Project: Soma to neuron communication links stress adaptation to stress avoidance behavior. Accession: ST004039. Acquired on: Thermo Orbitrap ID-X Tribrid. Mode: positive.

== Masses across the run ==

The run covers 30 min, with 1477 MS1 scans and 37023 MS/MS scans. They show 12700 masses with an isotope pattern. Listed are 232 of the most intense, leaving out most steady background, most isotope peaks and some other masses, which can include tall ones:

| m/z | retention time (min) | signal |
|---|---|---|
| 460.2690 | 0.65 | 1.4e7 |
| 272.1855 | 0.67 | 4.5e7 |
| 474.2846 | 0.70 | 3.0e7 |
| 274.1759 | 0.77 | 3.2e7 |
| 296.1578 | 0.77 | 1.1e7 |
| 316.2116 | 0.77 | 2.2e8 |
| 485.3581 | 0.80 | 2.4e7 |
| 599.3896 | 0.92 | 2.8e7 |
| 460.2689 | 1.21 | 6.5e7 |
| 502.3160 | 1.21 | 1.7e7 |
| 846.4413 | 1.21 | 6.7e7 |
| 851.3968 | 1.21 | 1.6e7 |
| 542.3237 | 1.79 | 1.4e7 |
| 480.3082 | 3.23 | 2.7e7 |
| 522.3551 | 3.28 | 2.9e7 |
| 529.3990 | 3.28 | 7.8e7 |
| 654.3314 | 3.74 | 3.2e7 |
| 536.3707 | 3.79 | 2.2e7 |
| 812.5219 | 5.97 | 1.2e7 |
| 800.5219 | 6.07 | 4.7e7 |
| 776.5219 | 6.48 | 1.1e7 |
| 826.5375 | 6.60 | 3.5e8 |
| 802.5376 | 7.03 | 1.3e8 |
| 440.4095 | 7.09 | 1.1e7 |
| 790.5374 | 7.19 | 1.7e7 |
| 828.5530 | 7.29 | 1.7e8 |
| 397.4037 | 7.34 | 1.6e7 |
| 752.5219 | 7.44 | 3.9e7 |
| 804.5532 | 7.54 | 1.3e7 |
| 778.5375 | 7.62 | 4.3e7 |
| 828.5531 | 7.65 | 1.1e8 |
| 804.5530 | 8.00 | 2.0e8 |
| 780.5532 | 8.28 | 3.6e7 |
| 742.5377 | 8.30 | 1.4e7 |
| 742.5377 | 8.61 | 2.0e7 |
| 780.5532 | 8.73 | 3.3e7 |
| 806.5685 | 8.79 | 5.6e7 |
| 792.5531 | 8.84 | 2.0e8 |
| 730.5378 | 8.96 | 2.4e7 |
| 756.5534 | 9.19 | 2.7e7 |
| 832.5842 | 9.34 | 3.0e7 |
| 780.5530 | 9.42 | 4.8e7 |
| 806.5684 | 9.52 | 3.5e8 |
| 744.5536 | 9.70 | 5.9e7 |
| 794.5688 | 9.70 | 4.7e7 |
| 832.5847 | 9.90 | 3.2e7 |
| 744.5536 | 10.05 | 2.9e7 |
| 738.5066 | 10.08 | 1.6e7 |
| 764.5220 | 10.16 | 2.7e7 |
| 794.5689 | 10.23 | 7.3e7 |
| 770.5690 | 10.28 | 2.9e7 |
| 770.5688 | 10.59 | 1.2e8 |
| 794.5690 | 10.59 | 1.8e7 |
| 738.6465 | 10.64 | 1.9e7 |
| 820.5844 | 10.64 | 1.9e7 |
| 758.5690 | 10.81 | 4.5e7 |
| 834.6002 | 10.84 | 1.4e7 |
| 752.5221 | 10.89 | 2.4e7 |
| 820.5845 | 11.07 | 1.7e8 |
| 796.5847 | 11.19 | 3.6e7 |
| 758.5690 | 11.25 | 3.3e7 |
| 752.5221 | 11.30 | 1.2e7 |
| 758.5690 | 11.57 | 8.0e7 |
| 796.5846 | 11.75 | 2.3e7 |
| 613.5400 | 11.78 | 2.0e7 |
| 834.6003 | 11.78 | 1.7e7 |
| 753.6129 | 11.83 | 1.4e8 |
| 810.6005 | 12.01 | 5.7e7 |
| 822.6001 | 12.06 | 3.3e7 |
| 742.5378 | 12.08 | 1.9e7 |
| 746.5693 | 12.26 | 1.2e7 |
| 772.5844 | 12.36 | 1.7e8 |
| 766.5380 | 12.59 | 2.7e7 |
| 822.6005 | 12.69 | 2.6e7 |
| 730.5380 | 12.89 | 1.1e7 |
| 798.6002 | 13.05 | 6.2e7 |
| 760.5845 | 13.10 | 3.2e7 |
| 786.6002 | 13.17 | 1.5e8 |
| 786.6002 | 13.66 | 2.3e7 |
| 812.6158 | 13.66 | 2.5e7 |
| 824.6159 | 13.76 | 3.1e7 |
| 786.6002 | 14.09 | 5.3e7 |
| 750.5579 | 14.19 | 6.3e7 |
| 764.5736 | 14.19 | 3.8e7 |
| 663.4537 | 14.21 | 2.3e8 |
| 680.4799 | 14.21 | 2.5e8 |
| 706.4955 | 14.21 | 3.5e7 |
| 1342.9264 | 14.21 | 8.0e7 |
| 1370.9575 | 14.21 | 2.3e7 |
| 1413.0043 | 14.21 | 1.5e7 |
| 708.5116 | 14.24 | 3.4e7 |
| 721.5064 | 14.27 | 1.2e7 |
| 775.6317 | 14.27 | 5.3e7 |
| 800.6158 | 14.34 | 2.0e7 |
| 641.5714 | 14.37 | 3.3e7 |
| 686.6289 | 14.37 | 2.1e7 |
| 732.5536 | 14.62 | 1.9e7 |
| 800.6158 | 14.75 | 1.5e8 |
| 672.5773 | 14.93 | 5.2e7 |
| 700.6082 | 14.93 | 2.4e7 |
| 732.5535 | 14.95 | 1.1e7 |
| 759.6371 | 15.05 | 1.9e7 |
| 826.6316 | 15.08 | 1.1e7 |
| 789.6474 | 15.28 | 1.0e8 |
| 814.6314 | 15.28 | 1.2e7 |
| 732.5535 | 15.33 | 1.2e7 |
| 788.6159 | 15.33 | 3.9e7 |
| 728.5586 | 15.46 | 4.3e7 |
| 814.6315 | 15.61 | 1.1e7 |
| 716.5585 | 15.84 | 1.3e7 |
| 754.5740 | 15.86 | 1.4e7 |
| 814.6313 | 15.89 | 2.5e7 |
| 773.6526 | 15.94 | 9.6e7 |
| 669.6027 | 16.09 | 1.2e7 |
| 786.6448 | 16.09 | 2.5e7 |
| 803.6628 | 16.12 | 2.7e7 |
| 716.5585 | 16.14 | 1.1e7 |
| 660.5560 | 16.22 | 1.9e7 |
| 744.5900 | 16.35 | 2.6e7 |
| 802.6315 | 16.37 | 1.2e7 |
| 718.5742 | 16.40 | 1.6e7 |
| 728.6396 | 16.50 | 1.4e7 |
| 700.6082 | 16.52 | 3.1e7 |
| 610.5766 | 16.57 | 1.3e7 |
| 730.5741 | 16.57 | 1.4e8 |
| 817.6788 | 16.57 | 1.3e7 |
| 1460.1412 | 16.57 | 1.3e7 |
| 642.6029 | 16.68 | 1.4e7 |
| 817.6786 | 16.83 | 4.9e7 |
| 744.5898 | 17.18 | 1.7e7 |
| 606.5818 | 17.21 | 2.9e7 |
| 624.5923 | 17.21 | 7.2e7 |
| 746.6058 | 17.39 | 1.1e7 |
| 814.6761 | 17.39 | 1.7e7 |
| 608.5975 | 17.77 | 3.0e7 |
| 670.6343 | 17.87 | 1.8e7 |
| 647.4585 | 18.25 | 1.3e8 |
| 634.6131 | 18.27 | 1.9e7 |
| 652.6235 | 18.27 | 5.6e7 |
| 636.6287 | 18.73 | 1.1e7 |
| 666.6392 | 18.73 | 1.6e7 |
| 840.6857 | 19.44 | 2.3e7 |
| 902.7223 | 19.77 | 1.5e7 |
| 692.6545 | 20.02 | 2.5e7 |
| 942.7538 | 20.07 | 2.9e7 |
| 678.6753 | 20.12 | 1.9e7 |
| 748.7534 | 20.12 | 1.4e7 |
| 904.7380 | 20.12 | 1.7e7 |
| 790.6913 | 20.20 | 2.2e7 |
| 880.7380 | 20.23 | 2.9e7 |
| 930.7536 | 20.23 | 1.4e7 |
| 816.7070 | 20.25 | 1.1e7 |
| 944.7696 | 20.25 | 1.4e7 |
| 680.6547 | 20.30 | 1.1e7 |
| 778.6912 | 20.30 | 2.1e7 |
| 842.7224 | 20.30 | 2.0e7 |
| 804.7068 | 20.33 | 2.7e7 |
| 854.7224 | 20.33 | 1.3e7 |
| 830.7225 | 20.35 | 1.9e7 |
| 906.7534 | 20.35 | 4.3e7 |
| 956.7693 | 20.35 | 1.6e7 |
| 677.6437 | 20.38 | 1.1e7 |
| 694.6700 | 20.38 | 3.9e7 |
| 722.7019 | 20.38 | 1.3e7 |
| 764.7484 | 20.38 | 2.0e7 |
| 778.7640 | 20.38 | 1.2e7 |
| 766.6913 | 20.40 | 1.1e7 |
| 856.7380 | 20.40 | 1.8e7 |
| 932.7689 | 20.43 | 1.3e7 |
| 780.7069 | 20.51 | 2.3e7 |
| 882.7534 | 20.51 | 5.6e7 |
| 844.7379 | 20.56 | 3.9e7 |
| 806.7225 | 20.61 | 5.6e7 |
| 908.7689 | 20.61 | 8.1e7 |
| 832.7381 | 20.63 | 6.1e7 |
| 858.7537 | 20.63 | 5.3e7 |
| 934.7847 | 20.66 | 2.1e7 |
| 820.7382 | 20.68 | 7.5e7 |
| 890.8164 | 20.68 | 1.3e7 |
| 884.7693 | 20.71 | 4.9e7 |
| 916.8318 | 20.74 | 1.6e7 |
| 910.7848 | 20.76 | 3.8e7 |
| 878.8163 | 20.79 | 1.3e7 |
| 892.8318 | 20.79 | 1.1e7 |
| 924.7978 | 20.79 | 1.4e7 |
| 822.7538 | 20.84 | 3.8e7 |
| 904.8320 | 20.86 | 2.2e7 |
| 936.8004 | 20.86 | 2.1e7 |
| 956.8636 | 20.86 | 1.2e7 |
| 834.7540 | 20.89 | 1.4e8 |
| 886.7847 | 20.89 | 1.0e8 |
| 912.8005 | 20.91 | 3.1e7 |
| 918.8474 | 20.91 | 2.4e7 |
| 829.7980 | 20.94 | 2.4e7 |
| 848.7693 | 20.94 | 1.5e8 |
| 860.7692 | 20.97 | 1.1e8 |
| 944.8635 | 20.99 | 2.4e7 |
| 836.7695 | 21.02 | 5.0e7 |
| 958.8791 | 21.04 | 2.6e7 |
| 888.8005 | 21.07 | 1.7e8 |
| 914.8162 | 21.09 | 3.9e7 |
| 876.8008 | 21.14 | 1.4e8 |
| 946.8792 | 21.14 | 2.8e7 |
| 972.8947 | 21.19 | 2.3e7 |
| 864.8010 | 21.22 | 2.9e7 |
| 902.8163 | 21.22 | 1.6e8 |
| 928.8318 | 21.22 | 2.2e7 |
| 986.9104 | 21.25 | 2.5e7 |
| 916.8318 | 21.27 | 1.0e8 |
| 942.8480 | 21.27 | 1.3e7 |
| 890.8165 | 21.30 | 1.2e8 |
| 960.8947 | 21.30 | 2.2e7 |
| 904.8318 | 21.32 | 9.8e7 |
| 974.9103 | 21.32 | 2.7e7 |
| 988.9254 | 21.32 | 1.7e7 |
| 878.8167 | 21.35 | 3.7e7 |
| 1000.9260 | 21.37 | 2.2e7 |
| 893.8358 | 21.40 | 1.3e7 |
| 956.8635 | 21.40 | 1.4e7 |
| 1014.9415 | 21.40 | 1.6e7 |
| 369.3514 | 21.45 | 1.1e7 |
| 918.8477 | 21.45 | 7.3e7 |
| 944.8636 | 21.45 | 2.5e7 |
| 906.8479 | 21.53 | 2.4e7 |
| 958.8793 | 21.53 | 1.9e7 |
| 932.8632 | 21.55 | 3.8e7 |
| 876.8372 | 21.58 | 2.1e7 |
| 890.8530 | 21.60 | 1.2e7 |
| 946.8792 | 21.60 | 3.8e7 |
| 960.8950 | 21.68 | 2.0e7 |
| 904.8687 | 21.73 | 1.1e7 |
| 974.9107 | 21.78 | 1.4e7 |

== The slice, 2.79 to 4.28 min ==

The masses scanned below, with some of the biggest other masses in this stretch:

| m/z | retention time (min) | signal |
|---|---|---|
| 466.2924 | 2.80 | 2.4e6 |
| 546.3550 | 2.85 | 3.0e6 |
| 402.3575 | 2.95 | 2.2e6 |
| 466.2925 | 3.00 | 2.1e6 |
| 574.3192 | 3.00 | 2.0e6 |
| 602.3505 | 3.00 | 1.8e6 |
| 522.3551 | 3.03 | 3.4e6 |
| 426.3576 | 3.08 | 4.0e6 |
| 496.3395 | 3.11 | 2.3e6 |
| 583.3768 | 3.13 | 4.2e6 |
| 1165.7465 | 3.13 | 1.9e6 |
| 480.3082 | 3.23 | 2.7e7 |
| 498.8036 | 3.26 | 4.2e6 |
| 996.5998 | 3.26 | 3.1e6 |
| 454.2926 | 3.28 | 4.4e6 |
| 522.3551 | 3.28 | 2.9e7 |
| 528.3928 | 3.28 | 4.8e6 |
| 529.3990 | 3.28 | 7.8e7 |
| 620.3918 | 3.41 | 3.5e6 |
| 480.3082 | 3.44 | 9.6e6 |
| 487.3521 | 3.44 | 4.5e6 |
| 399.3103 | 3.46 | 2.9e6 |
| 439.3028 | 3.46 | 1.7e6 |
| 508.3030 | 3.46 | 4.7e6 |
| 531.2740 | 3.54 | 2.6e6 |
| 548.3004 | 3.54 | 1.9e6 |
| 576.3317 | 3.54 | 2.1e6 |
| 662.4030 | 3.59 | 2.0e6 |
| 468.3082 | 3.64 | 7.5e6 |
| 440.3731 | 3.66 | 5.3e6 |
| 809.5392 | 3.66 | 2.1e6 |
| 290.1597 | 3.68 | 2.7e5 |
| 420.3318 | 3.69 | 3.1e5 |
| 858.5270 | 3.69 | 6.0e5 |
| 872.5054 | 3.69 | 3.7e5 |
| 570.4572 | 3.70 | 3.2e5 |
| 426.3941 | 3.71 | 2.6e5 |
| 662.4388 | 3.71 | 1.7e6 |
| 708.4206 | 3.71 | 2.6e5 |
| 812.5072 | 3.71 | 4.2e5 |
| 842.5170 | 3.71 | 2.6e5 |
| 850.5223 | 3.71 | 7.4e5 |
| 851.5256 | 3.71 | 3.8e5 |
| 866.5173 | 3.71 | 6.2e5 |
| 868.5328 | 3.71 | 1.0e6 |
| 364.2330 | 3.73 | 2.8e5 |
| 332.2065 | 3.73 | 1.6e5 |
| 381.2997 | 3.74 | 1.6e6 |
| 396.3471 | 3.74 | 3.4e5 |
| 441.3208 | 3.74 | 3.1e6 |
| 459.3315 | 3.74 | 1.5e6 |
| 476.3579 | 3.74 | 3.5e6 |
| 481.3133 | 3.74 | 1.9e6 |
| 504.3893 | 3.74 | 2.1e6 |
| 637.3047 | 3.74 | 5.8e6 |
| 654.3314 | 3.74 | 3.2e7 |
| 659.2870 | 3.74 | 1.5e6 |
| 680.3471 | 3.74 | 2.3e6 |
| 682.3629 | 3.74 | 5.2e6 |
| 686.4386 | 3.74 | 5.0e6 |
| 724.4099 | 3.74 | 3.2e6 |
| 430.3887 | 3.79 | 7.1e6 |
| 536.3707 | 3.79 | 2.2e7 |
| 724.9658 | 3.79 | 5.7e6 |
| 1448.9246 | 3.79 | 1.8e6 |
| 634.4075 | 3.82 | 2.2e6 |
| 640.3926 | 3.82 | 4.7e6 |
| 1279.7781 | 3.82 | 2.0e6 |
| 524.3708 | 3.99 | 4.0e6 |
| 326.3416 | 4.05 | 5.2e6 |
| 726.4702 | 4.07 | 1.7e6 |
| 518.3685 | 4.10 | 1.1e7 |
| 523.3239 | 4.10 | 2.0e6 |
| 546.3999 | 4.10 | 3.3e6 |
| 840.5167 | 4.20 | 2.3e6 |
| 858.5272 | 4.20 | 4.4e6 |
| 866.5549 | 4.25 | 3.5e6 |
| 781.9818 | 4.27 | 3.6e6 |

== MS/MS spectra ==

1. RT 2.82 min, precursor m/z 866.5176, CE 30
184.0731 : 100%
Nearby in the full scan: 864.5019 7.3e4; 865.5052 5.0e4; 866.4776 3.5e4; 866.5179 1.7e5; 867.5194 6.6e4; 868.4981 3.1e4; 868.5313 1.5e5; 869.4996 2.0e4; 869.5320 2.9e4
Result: Best ion formula, uncertain: C46H77NO12P+.
Annotated peaks:
184.0731 = C5H15NO4P+
Possible structures for C46H76NO12P [M+H]+ (probability):
CCC=CCC(O)C=CC=CC=CC=CC(O)C(O)CCCC(=O)OCC(COP(=O)([O-])OCC[N+](C)(C)C)OC(=O)CCCCCCCCc1oc(CCC)c(C)c1C: 0.22
CCC=CCC(O)C=CC=CC=CC=CC(O)C(O)CCCC(=O)OC(COC(=O)CCCCCCCCc1oc(CCC)c(C)c1C)COP(=O)([O-])OCC[N+](C)(C)C: 0.20
none of these: 0.58

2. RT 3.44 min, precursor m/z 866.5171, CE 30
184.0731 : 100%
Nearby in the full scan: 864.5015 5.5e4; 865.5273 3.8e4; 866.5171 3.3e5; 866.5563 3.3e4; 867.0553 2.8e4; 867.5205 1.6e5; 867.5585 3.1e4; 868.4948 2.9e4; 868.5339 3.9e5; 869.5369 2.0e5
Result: Best ion formula, uncertain: C46H77NO12P+.
Annotated peaks:
184.0731 = C5H15NO4P+
Possible structures for C46H76NO12P [M+H]+ (probability):
CCC=CCC(O)C=CC=CC=CC=CC(O)C(O)CCCC(=O)OCC(COP(=O)([O-])OCC[N+](C)(C)C)OC(=O)CCCCCCCCc1oc(CCC)c(C)c1C: 0.22
CCC=CCC(O)C=CC=CC=CC=CC(O)C(O)CCCC(=O)OC(COC(=O)CCCCCCCCc1oc(CCC)c(C)c1C)COP(=O)([O-])OCC[N+](C)(C)C: 0.20
none of these: 0.58

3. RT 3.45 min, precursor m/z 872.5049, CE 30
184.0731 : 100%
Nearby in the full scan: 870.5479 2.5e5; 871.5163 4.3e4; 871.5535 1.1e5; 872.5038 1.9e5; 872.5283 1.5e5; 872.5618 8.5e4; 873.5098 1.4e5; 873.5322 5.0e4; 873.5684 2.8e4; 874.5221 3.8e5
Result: Best ion formula, uncertain: C46H76NNaO11P+. Another ion of the same compound would help confirm this. The spectrum may be mixed.

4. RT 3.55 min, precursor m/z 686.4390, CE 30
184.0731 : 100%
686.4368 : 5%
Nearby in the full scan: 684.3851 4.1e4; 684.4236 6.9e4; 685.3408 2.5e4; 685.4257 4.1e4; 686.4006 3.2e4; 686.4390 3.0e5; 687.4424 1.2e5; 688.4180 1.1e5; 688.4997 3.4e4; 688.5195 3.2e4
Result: Likely the lipid PS O-30:4 (C36H64NO9P, [M+H]+).
Annotated peaks:
686.4368 = precursor
184.0731 = C5H15NO4P+

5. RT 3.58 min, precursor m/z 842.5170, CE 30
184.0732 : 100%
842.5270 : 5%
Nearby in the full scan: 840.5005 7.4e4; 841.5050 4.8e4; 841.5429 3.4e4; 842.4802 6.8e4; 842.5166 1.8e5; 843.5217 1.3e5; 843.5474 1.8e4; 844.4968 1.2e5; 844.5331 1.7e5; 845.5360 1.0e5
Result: Best ion formula, uncertain: C44H77NO12P+.
Annotated peaks:
184.0732 = C5H15NO4P+
Possible structures for C44H76NO12P [M+H]+ (probability):
CCCCCC(O)C=CC1C(O)CC(O)C1CC=CCC(=O)OCC(COP(=O)([O-])OCC[N+](C)(C)C)OC(=O)CCCCCCCCc1oc(CCC)c(C)c1C: 0.13
CCCCCC(O)C=CC1C(O)CC(O)C1CC=CCC(=O)OC(COC(=O)CCCCCCCCc1oc(CCC)c(C)c1C)COP(=O)([O-])OCC[N+](C)(C)C: 0.11
none of these: 0.76

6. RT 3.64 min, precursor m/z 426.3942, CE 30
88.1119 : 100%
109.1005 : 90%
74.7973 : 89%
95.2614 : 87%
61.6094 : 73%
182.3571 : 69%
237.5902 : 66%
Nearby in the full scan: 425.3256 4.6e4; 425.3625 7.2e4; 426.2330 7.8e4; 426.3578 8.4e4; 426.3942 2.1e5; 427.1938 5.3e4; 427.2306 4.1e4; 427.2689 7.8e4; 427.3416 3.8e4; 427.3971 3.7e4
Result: Best ion formula, uncertain: C26H52NO3+. This scan alone may not settle the call. Some main peaks are unassigned, so the spectrum may be mixed. The spectrum may be mixed.

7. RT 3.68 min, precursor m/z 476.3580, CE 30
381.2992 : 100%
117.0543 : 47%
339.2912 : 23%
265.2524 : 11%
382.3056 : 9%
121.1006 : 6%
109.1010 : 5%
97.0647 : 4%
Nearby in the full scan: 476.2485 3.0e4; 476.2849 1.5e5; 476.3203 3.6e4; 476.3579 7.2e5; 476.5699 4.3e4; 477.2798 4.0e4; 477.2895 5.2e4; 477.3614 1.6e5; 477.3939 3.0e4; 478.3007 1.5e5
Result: Composition C25H50NO7+; not identified further.
Annotated peaks:
381.2992 = C23H41O4+
339.2912 = C24H37N+•
265.2524 = C18H33O+
121.1006 = C9H13+
117.0543 = C5H9O3+
109.1010 = C8H13+
97.0647 = C6H9O+

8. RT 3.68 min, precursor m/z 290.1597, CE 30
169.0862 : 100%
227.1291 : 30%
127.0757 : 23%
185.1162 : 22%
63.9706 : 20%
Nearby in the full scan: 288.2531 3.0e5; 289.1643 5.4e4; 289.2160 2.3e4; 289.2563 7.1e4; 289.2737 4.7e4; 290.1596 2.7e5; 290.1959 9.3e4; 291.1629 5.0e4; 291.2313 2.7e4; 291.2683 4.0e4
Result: C13H24NO6+; most likely C13H20O6 as [M+NH4]+. No structure assigned.
Annotated peaks:
185.1162 = C10H17O3+
169.0862 = C9H13O3+
127.0757 = C7H11O2+

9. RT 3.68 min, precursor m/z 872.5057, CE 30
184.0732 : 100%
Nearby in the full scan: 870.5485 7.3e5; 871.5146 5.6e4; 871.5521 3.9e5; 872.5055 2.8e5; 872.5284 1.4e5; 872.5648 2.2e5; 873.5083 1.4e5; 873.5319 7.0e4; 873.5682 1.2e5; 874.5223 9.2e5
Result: Best ion formula, uncertain: C46H76NNaO11P+. Another ion of the same compound would help confirm this. The spectrum may be mixed.

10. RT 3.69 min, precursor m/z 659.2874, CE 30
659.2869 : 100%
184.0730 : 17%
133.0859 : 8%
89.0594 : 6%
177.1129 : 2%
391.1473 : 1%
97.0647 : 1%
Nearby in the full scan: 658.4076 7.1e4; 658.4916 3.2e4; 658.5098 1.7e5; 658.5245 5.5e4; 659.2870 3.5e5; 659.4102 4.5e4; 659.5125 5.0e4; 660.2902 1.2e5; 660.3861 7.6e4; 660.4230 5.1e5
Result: Fragments with one fitting formula: 133.0859 C6H13O3+, 97.0647 C6H9O+, 89.0594 C4H9O2+. Often a marker: 133.0859 (polyethylene glycol unit), 89.0594 (polyethylene glycol unit); isomers are possible. No confident formula. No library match.

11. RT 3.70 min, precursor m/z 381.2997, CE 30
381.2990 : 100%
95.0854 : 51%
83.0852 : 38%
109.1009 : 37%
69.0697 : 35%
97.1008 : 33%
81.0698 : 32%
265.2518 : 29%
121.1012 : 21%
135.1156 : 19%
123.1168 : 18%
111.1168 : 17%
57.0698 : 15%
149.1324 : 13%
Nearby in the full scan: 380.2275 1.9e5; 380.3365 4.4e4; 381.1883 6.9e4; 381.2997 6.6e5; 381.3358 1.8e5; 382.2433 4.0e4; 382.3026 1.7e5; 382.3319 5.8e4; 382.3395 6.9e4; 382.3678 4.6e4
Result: Comes out with scan 7, which has this ion among its fragments, so it may be a piece broken off in the ion source. Without that clue: Composition C23H41O4+; not identified further. Likely class: Glycerolipids.
Annotated peaks:
381.2990 = precursor
265.2518 = C18H33O+
149.1324 = C11H17+
135.1156 = C10H15+
123.1168 = C9H15+
121.1012 = C9H13+
111.1168 = C8H15+
109.1009 = C8H13+
97.1008 = C7H13+
95.0854 = C7H11+
83.0852 = C6H11+
81.0698 = C6H9+
69.0697 = C5H9+
57.0698 = C4H9+

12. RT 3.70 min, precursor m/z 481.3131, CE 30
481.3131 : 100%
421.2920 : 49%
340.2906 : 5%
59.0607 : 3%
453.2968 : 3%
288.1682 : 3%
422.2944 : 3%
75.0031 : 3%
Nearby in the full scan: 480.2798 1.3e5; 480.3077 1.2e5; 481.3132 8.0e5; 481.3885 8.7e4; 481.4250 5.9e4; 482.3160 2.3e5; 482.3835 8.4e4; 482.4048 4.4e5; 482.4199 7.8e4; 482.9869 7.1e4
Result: Appears at about the same time as scan 7, and together they fit one molecule, C25H46O7, as [M+NH4]+ there and [M+Na]+ here. [M+Na]+ of C25H46O7; a weak lead is CCCCCCCCCCCCCCCC(CC(=O)OC(CO)COC(C)=O)OC(C)=O or something close to it. This scan alone may not settle the call.
Annotated peaks:
481.3131 = precursor
421.2920 = C23H42NaO5+ loss of C2H4O2
Possible structures for C25H46O7 [M+Na]+ (probability):
CCCCCCCCCCCCCCCC(CC(=O)OC(CO)COC(C)=O)OC(C)=O: 0.15
none of these: 0.85

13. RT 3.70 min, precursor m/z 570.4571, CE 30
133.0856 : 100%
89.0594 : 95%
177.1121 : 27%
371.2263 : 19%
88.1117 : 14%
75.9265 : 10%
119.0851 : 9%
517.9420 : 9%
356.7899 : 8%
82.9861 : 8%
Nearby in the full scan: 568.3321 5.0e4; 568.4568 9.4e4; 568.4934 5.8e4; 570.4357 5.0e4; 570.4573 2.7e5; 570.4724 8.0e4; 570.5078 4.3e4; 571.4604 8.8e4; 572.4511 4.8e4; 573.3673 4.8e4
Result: C29H64NO9+; most likely C29H60O9 as [M+NH4]+. No structure assigned. Likely class: Organooxygen compounds.
Annotated peaks:
371.2263 = C16H35O9+
177.1121 = C8H17O4+
133.0856 = C6H13O3+
119.0851 = C9H11+
89.0594 = C4H9O2+
Possible structures for C29H60O9 [M+NH4]+ (probability):
CCCCCCCCCCCC(C)OCCOCCOCCOCCOCCOCCOCCOCCO: 0.26
CCCCCCCCCCCCCOCCOCCOCCOCCOCCOCCOCCOCCO: 0.14
CCCCCCCCCCC(CC)OCCOCCOCCOCCOCCOCCOCCOCCO (in silico): 0.04
CCCCCCC(CCCCCC)OCCOCCOCCOCCOCCOCCOCCOCCO (in silico): 0.03
none of these: 0.53

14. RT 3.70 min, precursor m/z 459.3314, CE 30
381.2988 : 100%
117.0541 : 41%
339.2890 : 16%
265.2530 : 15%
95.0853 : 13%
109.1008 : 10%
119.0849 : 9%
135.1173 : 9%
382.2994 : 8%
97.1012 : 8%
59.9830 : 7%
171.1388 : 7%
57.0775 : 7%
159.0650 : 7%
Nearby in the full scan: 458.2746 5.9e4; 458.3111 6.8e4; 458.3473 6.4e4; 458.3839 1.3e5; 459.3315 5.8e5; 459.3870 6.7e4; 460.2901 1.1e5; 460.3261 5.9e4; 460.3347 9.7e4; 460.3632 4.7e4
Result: Elutes with scan 12, and together they fit one molecule, C25H46O7, as [M+Na]+ there and [M+H]+ here. So this ion is probably C25H47O7+.
Annotated peaks:
381.2988 = C23H41O4+ loss of C2H6O3
339.2890 = C21H39O3+
265.2530 = C18H33O+
159.0650 = C7H11O4+
135.1173 = C10H15+
119.0849 = C9H11+
117.0541 = C5H9O3+
109.1008 = C8H13+
97.1012 = C7H13+
95.0853 = C7H11+
Possible structures for C25H46O7 [M+H]+ (probability):
CCCCCCCCCCCCCCCC(CC(=O)OC(CO)COC(C)=O)OC(C)=O: 0.09
none of these: 0.91

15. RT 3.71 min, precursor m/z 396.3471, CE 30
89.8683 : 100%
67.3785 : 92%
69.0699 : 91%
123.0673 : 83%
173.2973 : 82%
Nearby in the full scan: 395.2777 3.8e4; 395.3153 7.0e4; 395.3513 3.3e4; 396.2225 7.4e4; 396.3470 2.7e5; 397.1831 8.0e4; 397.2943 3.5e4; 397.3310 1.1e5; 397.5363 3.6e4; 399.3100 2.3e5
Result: Best ion formula, uncertain: C24H46NO3+. This scan alone may not settle the call. Some main peaks are unassigned, so the spectrum may be mixed.

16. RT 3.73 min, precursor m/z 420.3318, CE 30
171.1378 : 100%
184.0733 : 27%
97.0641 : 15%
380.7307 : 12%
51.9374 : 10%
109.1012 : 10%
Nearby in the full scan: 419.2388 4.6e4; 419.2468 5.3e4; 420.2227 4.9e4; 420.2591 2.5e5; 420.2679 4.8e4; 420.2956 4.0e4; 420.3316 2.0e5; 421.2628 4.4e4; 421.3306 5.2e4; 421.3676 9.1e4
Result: Best ion formula, uncertain: C22H46NO6+. The spectrum may be mixed.
Annotated peaks:
171.1378 = C10H19O2+
109.1012 = C8H13+
97.0641 = C6H9O+

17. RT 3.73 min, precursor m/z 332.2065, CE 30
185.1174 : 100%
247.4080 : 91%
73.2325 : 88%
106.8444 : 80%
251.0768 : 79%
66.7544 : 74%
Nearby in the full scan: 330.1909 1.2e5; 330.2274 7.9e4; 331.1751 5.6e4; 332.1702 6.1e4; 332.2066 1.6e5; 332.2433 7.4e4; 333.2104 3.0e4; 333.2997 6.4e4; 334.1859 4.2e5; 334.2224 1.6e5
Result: Best ion formula, uncertain: C16H30NO6+. This scan alone may not settle the call. Some main peaks are unassigned, so the spectrum may be mixed.

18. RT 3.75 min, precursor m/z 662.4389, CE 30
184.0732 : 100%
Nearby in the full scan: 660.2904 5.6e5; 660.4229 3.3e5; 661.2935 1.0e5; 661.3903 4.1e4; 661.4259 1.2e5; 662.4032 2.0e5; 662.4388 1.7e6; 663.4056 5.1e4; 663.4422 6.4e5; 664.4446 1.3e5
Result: Likely the lipid PS O-28:2 (C34H64NO9P, [M+H]+).
Annotated peaks:
184.0732 = C5H15NO4P+

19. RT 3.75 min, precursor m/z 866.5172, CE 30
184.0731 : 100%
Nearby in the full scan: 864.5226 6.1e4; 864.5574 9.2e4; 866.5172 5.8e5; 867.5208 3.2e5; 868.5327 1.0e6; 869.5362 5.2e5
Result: Best ion formula, uncertain: C46H77NO12P+.
Annotated peaks:
184.0731 = C5H15NO4P+
Possible structures for C46H76NO12P [M+H]+ (probability):
CCC=CCC(O)C=CC=CC=CC=CC(O)C(O)CCCC(=O)OCC(COP(=O)([O-])OCC[N+](C)(C)C)OC(=O)CCCCCCCCc1oc(CCC)c(C)c1C: 0.22
CCC=CCC(O)C=CC=CC=CC=CC(O)C(O)CCCC(=O)OC(COC(=O)CCCCCCCCc1oc(CCC)c(C)c1C)COP(=O)([O-])OCC[N+](C)(C)C: 0.20
none of these: 0.58

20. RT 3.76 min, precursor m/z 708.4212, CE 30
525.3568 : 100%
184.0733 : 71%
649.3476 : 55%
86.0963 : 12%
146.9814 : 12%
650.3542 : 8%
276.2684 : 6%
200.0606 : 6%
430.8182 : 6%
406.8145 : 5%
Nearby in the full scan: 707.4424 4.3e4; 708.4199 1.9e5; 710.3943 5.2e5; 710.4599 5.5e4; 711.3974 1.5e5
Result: This mass peaks at the same time as that of scan 4, and together they fit one molecule, C36H64NO9P, as [M+H]+ there and [M+Na]+ here. So this ion is probably C36H64NNaO9P+.
Annotated peaks:
649.3476 = C33H55NaO9P+ loss of C3H9N
525.3568 = C33H49O5+
276.2684 = C19H34N+
146.9814 = C2H5NaO4P+
86.0963 = C5H12N+
Possible structures for C36H64NO9P [M+Na]+ (probability):
CCCCCCCCCCCCCCCC(=O)OCC(COP(=O)([O-])OCC[N+](C)(C)C)OC(=O)CCCCCOc1ccccc1 (in silico): 0.13
none of these: 0.87

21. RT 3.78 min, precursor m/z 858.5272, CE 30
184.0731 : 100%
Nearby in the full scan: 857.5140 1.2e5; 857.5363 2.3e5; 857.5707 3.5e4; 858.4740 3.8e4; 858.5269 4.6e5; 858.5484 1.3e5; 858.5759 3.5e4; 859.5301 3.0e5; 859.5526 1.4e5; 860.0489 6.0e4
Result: Best ion formula, uncertain: C46H78NNaO10P+. Another ion of the same compound would help confirm this.

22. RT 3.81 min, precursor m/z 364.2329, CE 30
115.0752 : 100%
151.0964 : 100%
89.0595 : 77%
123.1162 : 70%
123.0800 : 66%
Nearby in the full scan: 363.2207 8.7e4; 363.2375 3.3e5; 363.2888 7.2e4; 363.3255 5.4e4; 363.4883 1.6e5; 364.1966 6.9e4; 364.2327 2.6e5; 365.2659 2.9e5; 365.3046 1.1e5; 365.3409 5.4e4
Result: Best ion formula, uncertain: C17H34NO7+. The spectrum may be mixed.
Annotated peaks:
151.0964 = C6H15O4+
123.1162 = C9H15+
123.0800 = C8H11O+
115.0752 = C6H11O2+
89.0595 = C4H9O2+

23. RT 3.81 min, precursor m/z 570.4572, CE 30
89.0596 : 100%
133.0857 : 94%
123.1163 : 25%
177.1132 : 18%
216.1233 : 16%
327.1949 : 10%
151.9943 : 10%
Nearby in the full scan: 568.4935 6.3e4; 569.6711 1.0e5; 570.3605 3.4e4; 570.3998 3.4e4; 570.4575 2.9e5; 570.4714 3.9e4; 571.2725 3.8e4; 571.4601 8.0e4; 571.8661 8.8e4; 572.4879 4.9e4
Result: C29H64NO9+; most likely C29H60O9 as [M+NH4]+. No structure assigned. Likely class: Organooxygen compounds.
Annotated peaks:
216.1233 = C10H18NO4+
133.0857 = C6H13O3+
123.1163 = C9H15+
89.0596 = C4H9O2+
Possible structures for C29H60O9 [M+NH4]+ (probability):
CCCCCCCCCCCC(C)OCCOCCOCCOCCOCCOCCOCCOCCO: 0.26
CCCCCCCCCCCCCOCCOCCOCCOCCOCCOCCOCCOCCO: 0.14
CCCCCCCCCCC(CC)OCCOCCOCCOCCOCCOCCOCCOCCO (in silico): 0.04
CCCCCCC(CCCCCC)OCCOCCOCCOCCOCCOCCOCCOCCO (in silico): 0.03
none of these: 0.53

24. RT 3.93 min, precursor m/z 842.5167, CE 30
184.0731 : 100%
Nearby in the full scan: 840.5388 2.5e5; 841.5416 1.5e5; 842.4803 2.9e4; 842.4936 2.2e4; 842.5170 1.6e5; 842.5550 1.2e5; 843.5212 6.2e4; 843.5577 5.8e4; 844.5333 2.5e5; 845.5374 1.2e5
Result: Best ion formula, uncertain: C44H77NO12P+. The spectrum may be mixed.
Annotated peaks:
184.0731 = C5H15NO4P+
Possible structures for C44H76NO12P [M+H]+ (probability):
CCCCCC(O)C=CC1C(O)CC(O)C1CC=CCC(=O)OCC(COP(=O)([O-])OCC[N+](C)(C)C)OC(=O)CCCCCCCCc1oc(CCC)c(C)c1C: 0.13
CCCCCC(O)C=CC1C(O)CC(O)C1CC=CCC(=O)OC(COC(=O)CCCCCCCCc1oc(CCC)c(C)c1C)COP(=O)([O-])OCC[N+](C)(C)C: 0.11
none of these: 0.76

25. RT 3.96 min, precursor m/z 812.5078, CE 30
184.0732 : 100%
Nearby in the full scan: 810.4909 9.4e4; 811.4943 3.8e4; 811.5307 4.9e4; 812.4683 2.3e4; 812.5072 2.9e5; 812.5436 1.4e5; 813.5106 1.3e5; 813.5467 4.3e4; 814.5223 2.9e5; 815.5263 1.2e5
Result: Best ion formula, uncertain: C43H75NO11P+. Another ion of the same compound would help confirm this.
Annotated peaks:
184.0732 = C5H15NO4P+

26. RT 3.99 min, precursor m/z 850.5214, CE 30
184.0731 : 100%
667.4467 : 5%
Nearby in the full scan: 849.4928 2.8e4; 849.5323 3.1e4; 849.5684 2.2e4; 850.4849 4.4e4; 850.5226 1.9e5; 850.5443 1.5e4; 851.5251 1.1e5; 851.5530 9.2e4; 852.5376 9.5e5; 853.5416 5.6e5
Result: Best ion formula, uncertain: C46H77NO11P+.
Annotated peaks:
667.4467 = C41H64O5P+
184.0731 = C5H15NO4P+

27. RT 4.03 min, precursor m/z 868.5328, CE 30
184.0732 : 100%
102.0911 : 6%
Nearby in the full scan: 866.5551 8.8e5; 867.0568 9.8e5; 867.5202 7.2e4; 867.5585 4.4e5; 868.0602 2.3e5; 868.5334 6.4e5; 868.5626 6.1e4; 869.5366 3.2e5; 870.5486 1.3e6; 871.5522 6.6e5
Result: Best ion formula, uncertain: C46H79NO12P+.
Annotated peaks:
184.0732 = C5H15NO4P+
102.0911 = C5H12NO+

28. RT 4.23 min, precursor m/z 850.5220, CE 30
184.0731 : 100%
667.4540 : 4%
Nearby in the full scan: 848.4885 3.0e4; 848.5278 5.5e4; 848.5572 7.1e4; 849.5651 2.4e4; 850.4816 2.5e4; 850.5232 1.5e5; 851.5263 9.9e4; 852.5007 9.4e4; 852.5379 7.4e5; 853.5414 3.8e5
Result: Best ion formula, uncertain: C46H77NO11P+.
Annotated peaks:
184.0731 = C5H15NO4P+

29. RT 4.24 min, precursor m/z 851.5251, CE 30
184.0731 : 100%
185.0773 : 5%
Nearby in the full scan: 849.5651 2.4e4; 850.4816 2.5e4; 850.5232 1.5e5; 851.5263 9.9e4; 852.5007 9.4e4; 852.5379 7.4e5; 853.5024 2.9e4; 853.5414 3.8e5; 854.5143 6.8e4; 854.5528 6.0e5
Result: Best ion formula, uncertain: C46H77NO11P+. The selected precursor is its M+1 isotope peak.

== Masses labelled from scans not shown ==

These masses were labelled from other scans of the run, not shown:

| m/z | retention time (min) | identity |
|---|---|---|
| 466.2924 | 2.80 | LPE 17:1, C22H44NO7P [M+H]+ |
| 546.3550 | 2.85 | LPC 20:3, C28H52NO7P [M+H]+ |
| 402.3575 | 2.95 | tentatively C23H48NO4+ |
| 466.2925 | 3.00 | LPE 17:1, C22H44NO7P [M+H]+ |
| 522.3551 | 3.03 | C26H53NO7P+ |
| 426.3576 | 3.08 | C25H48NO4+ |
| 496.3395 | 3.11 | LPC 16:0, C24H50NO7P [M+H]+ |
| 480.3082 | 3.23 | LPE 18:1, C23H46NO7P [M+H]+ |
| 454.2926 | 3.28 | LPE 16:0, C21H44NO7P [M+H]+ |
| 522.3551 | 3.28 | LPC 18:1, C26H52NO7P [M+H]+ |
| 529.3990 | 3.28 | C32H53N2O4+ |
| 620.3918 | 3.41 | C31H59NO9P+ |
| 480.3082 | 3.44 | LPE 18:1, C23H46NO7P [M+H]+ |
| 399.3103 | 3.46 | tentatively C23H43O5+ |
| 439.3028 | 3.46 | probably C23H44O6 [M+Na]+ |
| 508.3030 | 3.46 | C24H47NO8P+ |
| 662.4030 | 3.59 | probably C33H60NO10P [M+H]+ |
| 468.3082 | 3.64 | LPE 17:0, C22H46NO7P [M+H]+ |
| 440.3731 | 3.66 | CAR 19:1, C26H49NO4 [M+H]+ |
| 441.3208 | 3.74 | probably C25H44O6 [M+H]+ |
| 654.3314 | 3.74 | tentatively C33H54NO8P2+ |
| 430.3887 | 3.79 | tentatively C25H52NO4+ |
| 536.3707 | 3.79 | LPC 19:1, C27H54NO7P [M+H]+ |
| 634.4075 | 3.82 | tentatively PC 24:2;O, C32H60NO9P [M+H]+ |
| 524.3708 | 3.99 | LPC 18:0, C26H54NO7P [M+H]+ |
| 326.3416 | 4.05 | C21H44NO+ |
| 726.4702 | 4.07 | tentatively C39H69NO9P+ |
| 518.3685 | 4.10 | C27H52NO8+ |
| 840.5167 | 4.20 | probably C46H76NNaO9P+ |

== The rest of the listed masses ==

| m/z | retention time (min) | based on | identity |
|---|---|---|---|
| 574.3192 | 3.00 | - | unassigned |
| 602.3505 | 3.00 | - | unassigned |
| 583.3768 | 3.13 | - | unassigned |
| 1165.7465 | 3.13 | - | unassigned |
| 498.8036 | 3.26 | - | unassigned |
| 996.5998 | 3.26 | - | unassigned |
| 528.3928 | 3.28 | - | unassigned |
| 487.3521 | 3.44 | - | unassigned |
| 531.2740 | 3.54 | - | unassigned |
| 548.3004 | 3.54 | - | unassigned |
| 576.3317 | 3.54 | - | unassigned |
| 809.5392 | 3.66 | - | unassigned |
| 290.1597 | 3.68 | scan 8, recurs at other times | probably C13H20O6 [M+NH4]+ (perhaps background, or a peak's tail) |
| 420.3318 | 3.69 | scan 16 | tentatively C22H46NO6+ (the spectrum may be mixed) |
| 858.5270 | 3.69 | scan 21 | tentatively C46H78NNaO10P+ |
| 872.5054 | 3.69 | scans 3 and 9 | tentatively C46H76NNaO11P+ (the spectrum may be mixed) |
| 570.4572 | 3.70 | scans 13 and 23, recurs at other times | probably C29H60O9 [M+NH4]+ (perhaps background, or a peak's tail) |
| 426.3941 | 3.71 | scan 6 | tentatively C26H52NO3+ (the spectrum may be mixed) |
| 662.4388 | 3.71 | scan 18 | likely PS O-28:2, C34H64NO9P [M+H]+ |
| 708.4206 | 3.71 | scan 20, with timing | probably [M+Na]+ of the molecule that gives 686.4386 (likely PS O-30:4) |
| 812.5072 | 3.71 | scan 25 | tentatively C43H75NO11P+ |
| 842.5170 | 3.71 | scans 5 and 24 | tentatively C44H77NO12P+ |
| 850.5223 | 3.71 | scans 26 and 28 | tentatively C46H77NO11P+ |
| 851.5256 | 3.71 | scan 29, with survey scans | probably an isotope peak of 850.5223 |
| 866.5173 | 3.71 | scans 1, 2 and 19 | tentatively C46H77NO12P+ |
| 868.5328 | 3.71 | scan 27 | tentatively C46H79NO12P+ |
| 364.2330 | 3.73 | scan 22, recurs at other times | tentatively C17H34NO7+ (the spectrum may be mixed) (perhaps background, or a peak's tail) |
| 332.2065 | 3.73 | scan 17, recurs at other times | tentatively C16H30NO6+ (the spectrum may be mixed) (perhaps background, or a peak's tail) |
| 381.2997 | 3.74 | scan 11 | C23H41O4+ |
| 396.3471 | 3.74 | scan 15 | tentatively C24H46NO3+ (the spectrum may be mixed) |
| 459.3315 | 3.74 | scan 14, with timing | probably [M+H]+ of the molecule that gives 481.3133 (C25H46O7) |
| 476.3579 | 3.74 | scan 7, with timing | probably [M+NH4]+ of the molecule that gives 481.3133 (C25H46O7) |
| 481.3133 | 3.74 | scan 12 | tentatively CCCCCCCCCCCCCCCC(CC(=O)OC(CO)COC(C)=O)OC(C)=O or an isomer, C25H46O7 [M+Na]+ |
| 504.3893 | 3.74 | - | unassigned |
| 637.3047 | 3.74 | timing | probably [M+H]+ of the molecule that gives 654.3314 (tentatively C33H50O8P2) |
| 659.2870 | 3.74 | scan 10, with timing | probably [M+Na]+ of the molecule that gives 654.3314 (tentatively C33H50O8P2) |
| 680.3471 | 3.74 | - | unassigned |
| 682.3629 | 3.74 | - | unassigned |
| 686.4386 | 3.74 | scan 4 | likely PS O-30:4, C36H64NO9P [M+H]+ |
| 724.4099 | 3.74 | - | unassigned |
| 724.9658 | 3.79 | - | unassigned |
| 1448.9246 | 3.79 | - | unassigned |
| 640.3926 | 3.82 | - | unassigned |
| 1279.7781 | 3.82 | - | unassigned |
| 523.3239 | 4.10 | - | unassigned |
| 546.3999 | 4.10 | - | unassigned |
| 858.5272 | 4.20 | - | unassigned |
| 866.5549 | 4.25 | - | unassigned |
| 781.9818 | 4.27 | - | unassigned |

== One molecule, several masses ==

- At 3.74 min, 2 masses probably come from one molecule, likely PS O-30:4 (C36H64NO9P): 686.4386 [M+H]+ and 708.4206 [M+Na]+.
- At 3.74 min, 3 masses probably come from one molecule, tentatively CCCCCCCCCCCCCCCC(CC(=O)OC(CO)COC(C)=O)OC(C)=O or an isomer (C25H46O7): 481.3133 [M+Na]+, 459.3315 [M+H]+ and 476.3579 [M+NH4]+.
- At 3.74 min, 3 masses probably come from one molecule, C33H50O8P2: 654.3314 [M+NH4]+, 637.3047 [M+H]+ and 659.2870 [M+Na]+.